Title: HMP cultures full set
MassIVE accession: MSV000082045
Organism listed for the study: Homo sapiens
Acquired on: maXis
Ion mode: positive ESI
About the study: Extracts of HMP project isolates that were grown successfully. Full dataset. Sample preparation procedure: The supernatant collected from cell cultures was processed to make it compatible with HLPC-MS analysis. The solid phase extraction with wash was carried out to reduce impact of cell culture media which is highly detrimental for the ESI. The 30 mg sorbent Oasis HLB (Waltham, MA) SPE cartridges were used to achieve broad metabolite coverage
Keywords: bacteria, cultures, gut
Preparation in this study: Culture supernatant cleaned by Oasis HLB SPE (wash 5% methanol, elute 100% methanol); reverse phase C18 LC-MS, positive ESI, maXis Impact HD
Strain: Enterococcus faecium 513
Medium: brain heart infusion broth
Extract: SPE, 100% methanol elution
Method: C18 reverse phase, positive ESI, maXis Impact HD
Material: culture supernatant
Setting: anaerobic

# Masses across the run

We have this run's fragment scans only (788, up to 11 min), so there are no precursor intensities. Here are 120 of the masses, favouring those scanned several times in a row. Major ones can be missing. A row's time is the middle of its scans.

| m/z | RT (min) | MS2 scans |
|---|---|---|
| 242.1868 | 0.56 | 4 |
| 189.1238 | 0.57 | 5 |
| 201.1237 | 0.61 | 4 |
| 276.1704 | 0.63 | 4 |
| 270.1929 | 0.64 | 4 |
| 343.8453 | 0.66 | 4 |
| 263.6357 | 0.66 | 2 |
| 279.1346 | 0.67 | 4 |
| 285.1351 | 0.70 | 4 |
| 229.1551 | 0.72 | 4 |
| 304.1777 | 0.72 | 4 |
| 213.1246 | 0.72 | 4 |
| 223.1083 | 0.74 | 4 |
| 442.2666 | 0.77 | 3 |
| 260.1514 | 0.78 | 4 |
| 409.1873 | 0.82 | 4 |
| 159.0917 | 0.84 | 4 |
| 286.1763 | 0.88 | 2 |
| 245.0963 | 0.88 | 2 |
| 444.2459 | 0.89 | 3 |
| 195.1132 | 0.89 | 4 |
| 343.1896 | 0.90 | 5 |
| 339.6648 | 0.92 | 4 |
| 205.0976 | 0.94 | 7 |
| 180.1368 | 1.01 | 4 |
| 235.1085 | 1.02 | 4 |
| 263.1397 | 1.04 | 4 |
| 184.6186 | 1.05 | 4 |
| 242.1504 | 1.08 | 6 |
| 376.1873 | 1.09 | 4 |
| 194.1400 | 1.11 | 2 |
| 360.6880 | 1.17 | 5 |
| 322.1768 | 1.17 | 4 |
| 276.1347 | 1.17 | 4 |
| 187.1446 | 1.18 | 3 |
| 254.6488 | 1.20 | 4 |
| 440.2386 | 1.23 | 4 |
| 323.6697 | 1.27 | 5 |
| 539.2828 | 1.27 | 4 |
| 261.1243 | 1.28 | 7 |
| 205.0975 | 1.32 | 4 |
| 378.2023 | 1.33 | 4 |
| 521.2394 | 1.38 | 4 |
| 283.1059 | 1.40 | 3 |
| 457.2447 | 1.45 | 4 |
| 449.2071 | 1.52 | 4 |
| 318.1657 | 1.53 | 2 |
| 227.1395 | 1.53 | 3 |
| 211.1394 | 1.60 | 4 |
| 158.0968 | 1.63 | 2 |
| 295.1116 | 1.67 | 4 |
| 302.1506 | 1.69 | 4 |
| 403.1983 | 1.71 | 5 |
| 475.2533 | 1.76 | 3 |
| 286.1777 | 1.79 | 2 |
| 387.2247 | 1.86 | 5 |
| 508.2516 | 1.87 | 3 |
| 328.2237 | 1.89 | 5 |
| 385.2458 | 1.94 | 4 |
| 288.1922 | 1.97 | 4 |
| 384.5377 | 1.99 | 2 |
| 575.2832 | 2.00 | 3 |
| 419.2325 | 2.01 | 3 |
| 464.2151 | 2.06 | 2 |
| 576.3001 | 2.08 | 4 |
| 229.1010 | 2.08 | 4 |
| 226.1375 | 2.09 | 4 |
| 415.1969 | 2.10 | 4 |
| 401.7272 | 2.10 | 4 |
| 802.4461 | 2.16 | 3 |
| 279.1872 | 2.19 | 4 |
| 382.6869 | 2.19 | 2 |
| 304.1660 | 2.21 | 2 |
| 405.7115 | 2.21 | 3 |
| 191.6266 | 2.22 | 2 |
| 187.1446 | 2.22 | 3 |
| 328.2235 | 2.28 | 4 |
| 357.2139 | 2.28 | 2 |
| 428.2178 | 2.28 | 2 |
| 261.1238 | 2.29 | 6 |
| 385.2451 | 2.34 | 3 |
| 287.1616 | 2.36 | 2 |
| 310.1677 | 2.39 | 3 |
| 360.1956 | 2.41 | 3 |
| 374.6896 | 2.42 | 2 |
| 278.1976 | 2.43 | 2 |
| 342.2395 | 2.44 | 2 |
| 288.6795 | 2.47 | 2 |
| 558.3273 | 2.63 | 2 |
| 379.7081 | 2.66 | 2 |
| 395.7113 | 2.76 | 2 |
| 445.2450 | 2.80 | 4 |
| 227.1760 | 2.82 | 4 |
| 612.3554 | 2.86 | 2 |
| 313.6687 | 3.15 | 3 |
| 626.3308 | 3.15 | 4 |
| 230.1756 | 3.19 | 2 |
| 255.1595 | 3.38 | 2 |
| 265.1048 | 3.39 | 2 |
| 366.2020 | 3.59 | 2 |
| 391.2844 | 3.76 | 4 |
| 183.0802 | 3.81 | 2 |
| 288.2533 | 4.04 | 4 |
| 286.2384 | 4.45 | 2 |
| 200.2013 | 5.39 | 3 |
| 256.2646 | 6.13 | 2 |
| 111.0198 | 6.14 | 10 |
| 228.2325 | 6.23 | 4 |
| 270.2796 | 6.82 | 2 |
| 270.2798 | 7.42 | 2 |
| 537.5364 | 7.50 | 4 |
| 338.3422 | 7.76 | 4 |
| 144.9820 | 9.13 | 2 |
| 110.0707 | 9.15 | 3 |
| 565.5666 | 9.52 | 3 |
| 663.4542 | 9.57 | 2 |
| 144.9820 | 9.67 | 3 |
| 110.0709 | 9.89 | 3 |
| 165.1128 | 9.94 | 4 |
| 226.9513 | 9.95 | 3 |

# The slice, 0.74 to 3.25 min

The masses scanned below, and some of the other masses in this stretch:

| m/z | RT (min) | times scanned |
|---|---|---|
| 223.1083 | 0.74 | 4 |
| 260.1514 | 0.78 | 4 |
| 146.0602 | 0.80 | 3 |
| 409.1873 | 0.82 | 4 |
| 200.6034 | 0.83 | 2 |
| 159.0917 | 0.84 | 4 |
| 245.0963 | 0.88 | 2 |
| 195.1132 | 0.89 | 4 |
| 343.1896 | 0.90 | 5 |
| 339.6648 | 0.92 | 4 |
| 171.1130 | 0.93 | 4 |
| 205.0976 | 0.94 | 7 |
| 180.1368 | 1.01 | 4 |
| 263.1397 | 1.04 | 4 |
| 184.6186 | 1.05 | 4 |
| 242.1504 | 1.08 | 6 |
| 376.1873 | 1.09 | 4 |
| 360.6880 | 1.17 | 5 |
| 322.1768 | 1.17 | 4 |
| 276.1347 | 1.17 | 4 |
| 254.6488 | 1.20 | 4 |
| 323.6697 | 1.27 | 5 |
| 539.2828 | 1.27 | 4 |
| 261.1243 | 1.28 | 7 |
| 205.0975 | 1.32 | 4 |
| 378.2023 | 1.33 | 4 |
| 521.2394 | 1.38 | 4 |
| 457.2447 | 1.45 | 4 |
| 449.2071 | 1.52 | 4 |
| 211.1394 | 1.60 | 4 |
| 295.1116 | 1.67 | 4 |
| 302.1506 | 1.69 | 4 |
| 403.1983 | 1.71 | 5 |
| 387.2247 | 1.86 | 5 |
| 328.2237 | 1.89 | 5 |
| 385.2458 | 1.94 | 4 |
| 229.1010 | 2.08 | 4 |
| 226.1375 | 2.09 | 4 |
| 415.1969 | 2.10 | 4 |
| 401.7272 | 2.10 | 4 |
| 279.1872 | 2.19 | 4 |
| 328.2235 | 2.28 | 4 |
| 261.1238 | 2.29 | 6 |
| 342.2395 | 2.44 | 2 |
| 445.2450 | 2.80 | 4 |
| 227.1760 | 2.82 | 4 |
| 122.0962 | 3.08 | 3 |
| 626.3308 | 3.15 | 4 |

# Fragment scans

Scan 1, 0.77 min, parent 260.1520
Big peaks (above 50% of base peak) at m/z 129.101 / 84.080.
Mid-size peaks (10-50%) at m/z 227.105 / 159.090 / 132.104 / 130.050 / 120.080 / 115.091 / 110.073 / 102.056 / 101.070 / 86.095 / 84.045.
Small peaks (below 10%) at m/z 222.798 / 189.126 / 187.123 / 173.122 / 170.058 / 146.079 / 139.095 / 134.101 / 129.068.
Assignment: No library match. No formula scored well. Low-mass fragments fit 102.056 C4H8NO2+, 101.070 C4H9N2O+, 86.095 C5H12N+, 84.080 C5H10N+, 84.045 C4H6NO+. Commonly read as 86.095 (leucine or isoleucine immonium), 84.080 (lysine or pipecolate immonium), 84.045 (glutamate or glutamine fragment), though other structures fit.

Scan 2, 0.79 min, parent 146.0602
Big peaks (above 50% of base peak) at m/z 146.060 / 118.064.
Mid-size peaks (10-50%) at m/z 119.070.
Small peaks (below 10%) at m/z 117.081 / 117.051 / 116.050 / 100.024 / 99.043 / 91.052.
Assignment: Composition C9H8NO+; not identified further. A better scan would help confirm this. Confidence 0.97.
Peak assignments: 146.060 C9H8NO+ (precursor) | 118.064 C8H8N+ loss of CO

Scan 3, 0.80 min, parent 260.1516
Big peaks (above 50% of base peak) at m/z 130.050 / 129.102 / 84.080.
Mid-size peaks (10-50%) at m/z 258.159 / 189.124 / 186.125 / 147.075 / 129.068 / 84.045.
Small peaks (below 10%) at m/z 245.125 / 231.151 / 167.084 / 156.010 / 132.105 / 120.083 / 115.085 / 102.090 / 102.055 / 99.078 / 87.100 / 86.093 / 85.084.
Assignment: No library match. No formula scored well. Low-mass fragments fit 115.085 C5H11N2O+, 84.080 C5H10N+, 84.045 C4H6NO+. Commonly read as 84.080 (lysine or pipecolate immonium), 84.045 (glutamate or glutamine fragment), though other structures fit.

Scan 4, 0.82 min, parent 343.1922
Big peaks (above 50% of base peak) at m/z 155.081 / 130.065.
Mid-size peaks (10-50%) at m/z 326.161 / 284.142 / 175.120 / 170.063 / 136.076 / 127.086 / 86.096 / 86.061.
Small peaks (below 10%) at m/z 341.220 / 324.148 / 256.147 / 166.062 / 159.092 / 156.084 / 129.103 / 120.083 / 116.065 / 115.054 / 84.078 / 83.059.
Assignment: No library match. No formula scored well. Low-mass fragments fit 136.076 C8H10NO+, 130.065 C9H8N+, 129.103 C6H13N2O+, 115.054 C9H7+, 86.096 C5H12N+. Commonly read as 130.065 (indole methylene), though other structures fit.

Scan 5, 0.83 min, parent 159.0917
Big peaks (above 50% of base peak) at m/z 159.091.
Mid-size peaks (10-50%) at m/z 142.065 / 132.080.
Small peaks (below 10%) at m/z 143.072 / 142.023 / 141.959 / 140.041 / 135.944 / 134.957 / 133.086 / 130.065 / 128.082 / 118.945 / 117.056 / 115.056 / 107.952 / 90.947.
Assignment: Likely formula C10H10N2 ([M+H]+, ion C10H11N2+). Confidence 0.79.
Possible structures for C10H10N2 [M+H]+ (probability): 14% 1,2,3,4-tetrahydropyrrolo[2,3-b]indole, c1ccc2c3c([nH]c2c1)NCC3 | 86% other
Peak assignments: 159.091 C10H11N2+ (precursor) | 143.072 C10H9N+• | 142.065 C10H8N+ loss of NH3 | 132.080 C9H10N+ loss of HCN | 130.065 C9H8N+ loss of CH3N | 117.056 C8H7N+•

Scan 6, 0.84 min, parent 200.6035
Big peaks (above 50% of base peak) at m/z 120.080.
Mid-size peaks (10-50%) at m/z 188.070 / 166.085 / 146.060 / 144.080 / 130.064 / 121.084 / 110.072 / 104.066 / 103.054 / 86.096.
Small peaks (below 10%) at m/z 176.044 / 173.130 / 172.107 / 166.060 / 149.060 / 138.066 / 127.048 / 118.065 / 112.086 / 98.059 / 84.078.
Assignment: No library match. No formula scored well.

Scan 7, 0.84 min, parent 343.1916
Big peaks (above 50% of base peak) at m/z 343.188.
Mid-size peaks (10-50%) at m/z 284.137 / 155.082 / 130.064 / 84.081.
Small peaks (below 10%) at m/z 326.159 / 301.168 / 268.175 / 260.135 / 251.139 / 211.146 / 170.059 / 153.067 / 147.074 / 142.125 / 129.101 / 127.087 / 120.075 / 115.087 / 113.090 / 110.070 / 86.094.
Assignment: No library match. No formula scored well. Low-mass fragments fit 130.064 C9H8N+, 127.087 C6H11N2O+, 115.087 C5H11N2O+, 84.081 C5H10N+. Commonly read as 130.064 (indole methylene), 84.081 (lysine or pipecolate immonium), though other structures fit.

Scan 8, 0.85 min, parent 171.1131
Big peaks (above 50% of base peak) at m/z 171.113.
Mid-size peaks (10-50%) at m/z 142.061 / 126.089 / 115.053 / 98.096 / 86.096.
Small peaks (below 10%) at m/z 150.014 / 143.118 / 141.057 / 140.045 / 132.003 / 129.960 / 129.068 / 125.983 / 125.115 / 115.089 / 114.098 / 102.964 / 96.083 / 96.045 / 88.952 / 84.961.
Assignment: Composition C8H15N2O2+; not identified further. A better scan would help confirm this.

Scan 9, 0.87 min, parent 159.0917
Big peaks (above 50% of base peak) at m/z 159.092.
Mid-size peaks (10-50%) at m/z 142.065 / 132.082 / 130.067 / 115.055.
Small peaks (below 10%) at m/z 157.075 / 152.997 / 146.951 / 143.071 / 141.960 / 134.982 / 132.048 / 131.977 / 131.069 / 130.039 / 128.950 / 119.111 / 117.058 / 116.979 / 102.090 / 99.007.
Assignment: Composition C10H11N2+; not identified further. A better scan would help confirm this.

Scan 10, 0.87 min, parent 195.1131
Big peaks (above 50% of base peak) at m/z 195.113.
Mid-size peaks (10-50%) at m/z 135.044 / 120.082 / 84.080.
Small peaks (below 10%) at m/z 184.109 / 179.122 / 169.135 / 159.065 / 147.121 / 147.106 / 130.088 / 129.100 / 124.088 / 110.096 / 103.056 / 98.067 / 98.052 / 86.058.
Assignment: Likely formula C10H14N2O2 ([M+H]+, ion C10H15N2O2+).

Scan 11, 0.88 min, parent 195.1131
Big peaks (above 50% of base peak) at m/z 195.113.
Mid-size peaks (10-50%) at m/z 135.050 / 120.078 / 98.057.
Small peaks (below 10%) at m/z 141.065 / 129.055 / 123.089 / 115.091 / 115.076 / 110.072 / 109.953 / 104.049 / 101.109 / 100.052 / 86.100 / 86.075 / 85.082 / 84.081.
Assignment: Composition C10H15N2O2+; not identified further. A better scan would help confirm this.

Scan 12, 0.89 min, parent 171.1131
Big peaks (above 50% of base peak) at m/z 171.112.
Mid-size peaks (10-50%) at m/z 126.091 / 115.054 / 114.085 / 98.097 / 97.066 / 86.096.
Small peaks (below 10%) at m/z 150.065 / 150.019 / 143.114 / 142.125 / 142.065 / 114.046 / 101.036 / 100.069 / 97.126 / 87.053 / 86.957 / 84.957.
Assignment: Composition C8H15N2O2+; not identified further. A better scan would help confirm this.

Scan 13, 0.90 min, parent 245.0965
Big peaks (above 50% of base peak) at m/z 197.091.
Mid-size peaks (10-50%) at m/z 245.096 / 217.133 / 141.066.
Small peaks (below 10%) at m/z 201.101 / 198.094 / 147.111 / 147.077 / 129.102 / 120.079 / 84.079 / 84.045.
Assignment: [M+H]+ of C10H16N2O3S; a weak lead is CSCCC1NC(=O)C2CC(O)CN2C1=O or something close to it. Confidence 0.60. Likely class: Carboxylic acids and derivatives.
Peak assignments: 245.096 C10H17N2O3S+ (precursor) | 197.091 C9H13N2O3+ loss of CH4S | 141.066 C6H9N2O2+ | 129.102 C6H13N2O+

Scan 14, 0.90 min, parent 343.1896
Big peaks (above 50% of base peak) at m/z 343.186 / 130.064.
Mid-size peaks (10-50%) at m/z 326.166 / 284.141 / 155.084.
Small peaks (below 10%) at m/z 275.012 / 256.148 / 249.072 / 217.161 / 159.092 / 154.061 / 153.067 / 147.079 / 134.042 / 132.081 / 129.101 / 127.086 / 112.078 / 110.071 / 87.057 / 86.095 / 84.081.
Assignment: Likely formula C17H22N6O2 ([M+H]+, ion C17H23N6O2+). A better scan would help confirm this. Confidence 0.82.
Possible structures for C17H22N6O2 [M+H]+ (probability): 49% NC(N)=NCCCC1NC(=O)C(Cc2c[nH]c3ccccc23)NC1=O | 51% other
Peak assignments: 343.186 C17H23N6O2+ (precursor) | 284.141 C16H18N3O2+ loss of CH5N3 | 159.092 C10H11N2+ | 154.061 C6H8N3O2+ | 147.079 C10H11O+ | 132.081 C9H10N+ | 130.064 C9H8N+ | 129.101 C6H13N2O+ | 127.086 C6H11N2O+ | 110.071 C5H8N3+ | 86.095 C5H12N+ | 84.081 C5H10N+

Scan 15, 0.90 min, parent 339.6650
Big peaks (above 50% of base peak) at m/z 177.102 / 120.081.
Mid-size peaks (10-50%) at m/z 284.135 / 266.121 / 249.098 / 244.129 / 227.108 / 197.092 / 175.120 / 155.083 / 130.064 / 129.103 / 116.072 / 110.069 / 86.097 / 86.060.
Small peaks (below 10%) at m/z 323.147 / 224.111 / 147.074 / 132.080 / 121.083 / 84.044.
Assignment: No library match. No formula scored well. Low-mass fragments fit 132.080 C9H10N+, 130.064 C9H8N+, 129.103 C6H13N2O+, 86.097 C5H12N+, 86.060 C4H8NO+. Commonly read as 130.064 (indole methylene), though other structures fit.

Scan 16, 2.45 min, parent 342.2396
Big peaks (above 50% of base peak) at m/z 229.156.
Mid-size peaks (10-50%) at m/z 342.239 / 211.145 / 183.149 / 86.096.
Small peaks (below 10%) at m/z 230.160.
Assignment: [M+H]+, C17H31N3O4, O=C(NC(C(=O)O)C(C)CC)C1CCCN1C(=O)C(N)C(C)CC, diprotin A [level 2] A positional isomer or stereoisomer could give the same spectrum. Belongs to Organic acids and derivatives > Carboxylic acids and derivatives.
Peak assignments: 342.239 C17H32N3O4+ (precursor) | 229.156 C11H21N2O3+ | 211.145 C11H19N2O2+ | 183.149 C10H19N2O+ | 86.096 C5H12N+

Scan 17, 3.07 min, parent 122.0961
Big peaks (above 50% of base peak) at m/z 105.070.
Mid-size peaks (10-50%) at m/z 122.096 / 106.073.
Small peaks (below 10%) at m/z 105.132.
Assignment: Composition C8H12N+; not identified further. Confidence 1.00.
Peak assignments: 122.096 C8H12N+ (precursor) | 105.070 C8H9+ loss of NH3

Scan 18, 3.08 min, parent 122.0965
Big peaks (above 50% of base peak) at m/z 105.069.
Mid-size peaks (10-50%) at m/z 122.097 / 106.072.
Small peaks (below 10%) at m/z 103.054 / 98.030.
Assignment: Composition C8H12N+; not identified further. Confidence 1.00.
Peak assignments: 122.097 C8H12N+ (precursor) | 105.069 C8H9+ loss of NH3

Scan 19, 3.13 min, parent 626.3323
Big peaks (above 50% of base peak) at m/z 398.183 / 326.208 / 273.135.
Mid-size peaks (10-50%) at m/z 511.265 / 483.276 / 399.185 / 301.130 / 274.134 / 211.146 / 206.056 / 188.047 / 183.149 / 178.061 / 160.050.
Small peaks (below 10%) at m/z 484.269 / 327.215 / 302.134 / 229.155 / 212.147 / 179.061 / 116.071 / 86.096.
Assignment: Likely formula C31H43N7O7 ([M+H]+, ion C31H44N7O7+). Confidence 0.96. Likely class: Carboxylic acids and derivatives.
Peak assignments: 398.183 C20H24N5O4+ | 301.130 C15H17N4O3+ | 273.135 C14H17N4O2+ | 229.155 C11H21N2O3+ | 206.056 C9H8N3O3+ | 188.047 C11H8O3+• | 183.149 C10H19N2O+ | 178.061 C8H8N3O2+ | 160.050 C8H6N3O+ | 116.071 C5H10NO2+ | 86.096 C5H12N+

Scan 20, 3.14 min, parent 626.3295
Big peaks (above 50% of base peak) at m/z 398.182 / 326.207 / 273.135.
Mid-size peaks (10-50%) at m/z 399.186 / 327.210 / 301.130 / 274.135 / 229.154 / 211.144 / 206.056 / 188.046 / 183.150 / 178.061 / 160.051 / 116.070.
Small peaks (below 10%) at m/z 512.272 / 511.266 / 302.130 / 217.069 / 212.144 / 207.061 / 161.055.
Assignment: Likely formula C31H43N7O7 ([M+H]+, ion C31H44N7O7+). Confidence 0.96.
Peak assignments: 398.182 C20H24N5O4+ | 229.154 C11H21N2O3+ | 217.069 C9H13O6+ | 211.144 C11H19N2O2+ | 206.056 C9H8N3O3+ | 188.046 C9H6N3O2+ | 183.150 C10H19N2O+ | 178.061 C8H8N3O2+ | 160.051 C8H6N3O+ | 116.070 C5H10NO2+

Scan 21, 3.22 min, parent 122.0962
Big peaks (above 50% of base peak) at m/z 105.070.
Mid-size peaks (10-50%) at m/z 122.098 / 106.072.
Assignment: Composition C8H12N+; not identified further. Confidence 1.00. Likely class: Benzene and substituted derivatives.
Peak assignments: 105.070 C8H9+ loss of NH3

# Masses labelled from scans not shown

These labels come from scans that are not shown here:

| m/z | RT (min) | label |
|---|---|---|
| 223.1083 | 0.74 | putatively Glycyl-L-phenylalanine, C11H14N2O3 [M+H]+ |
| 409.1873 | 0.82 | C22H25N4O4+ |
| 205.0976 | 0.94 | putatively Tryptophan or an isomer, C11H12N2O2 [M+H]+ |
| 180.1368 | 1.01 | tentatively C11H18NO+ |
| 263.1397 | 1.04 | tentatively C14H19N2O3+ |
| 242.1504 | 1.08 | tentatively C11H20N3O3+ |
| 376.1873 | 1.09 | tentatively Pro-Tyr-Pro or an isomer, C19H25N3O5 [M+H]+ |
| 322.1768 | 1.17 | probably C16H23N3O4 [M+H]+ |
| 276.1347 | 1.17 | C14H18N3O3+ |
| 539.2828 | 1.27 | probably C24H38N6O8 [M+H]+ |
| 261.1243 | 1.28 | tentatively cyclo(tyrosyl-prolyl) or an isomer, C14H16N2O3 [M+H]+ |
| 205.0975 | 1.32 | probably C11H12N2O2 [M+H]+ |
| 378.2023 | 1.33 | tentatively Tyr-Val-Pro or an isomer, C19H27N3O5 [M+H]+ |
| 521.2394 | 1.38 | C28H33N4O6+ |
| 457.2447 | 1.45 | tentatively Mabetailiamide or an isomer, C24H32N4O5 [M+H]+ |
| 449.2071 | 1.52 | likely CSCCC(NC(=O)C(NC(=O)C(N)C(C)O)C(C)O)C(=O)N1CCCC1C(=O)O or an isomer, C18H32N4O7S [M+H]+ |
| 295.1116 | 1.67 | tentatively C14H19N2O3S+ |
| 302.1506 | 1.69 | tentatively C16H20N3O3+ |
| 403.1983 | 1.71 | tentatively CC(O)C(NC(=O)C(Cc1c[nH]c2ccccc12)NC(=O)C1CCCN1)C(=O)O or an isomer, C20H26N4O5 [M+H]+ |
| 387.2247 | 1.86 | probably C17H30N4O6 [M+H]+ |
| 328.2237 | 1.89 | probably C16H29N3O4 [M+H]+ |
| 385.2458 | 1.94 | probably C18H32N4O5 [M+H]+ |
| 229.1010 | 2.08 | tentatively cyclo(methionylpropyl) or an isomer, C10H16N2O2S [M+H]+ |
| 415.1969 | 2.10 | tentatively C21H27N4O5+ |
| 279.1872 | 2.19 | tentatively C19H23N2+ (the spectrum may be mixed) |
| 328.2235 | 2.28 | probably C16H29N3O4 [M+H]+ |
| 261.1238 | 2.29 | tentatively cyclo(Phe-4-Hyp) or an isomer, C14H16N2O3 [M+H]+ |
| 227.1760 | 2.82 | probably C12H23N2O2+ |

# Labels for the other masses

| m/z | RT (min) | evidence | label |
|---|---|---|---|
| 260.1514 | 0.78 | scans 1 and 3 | unassigned |
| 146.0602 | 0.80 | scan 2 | probably C9H8NO+ |
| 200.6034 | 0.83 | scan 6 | unassigned |
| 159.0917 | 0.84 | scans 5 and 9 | probably C10H10N2 [M+H]+ |
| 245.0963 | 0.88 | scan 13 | tentatively CSCCC1NC(=O)C2CC(O)CN2C1=O or an isomer, C10H16N2O3S [M+H]+ |
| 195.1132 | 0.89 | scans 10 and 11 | probably C10H14N2O2 [M+H]+ |
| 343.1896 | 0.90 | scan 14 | probably C17H22N6O2 [M+H]+ |
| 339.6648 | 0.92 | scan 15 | unassigned |
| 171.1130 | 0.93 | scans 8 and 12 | probably C8H15N2O2+ |
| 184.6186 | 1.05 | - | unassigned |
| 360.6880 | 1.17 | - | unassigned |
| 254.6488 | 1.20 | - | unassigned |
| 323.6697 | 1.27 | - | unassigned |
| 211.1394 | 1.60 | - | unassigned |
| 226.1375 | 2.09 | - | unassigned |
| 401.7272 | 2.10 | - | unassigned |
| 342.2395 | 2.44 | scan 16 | putatively diprotin A or an isomer, C17H31N3O4 [M+H]+ |
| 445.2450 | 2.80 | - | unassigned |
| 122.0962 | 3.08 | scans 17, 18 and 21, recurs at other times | C8H12N+ (perhaps background, or a peak's tail) |
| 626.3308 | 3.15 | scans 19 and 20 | probably C31H43N7O7 [M+H]+ |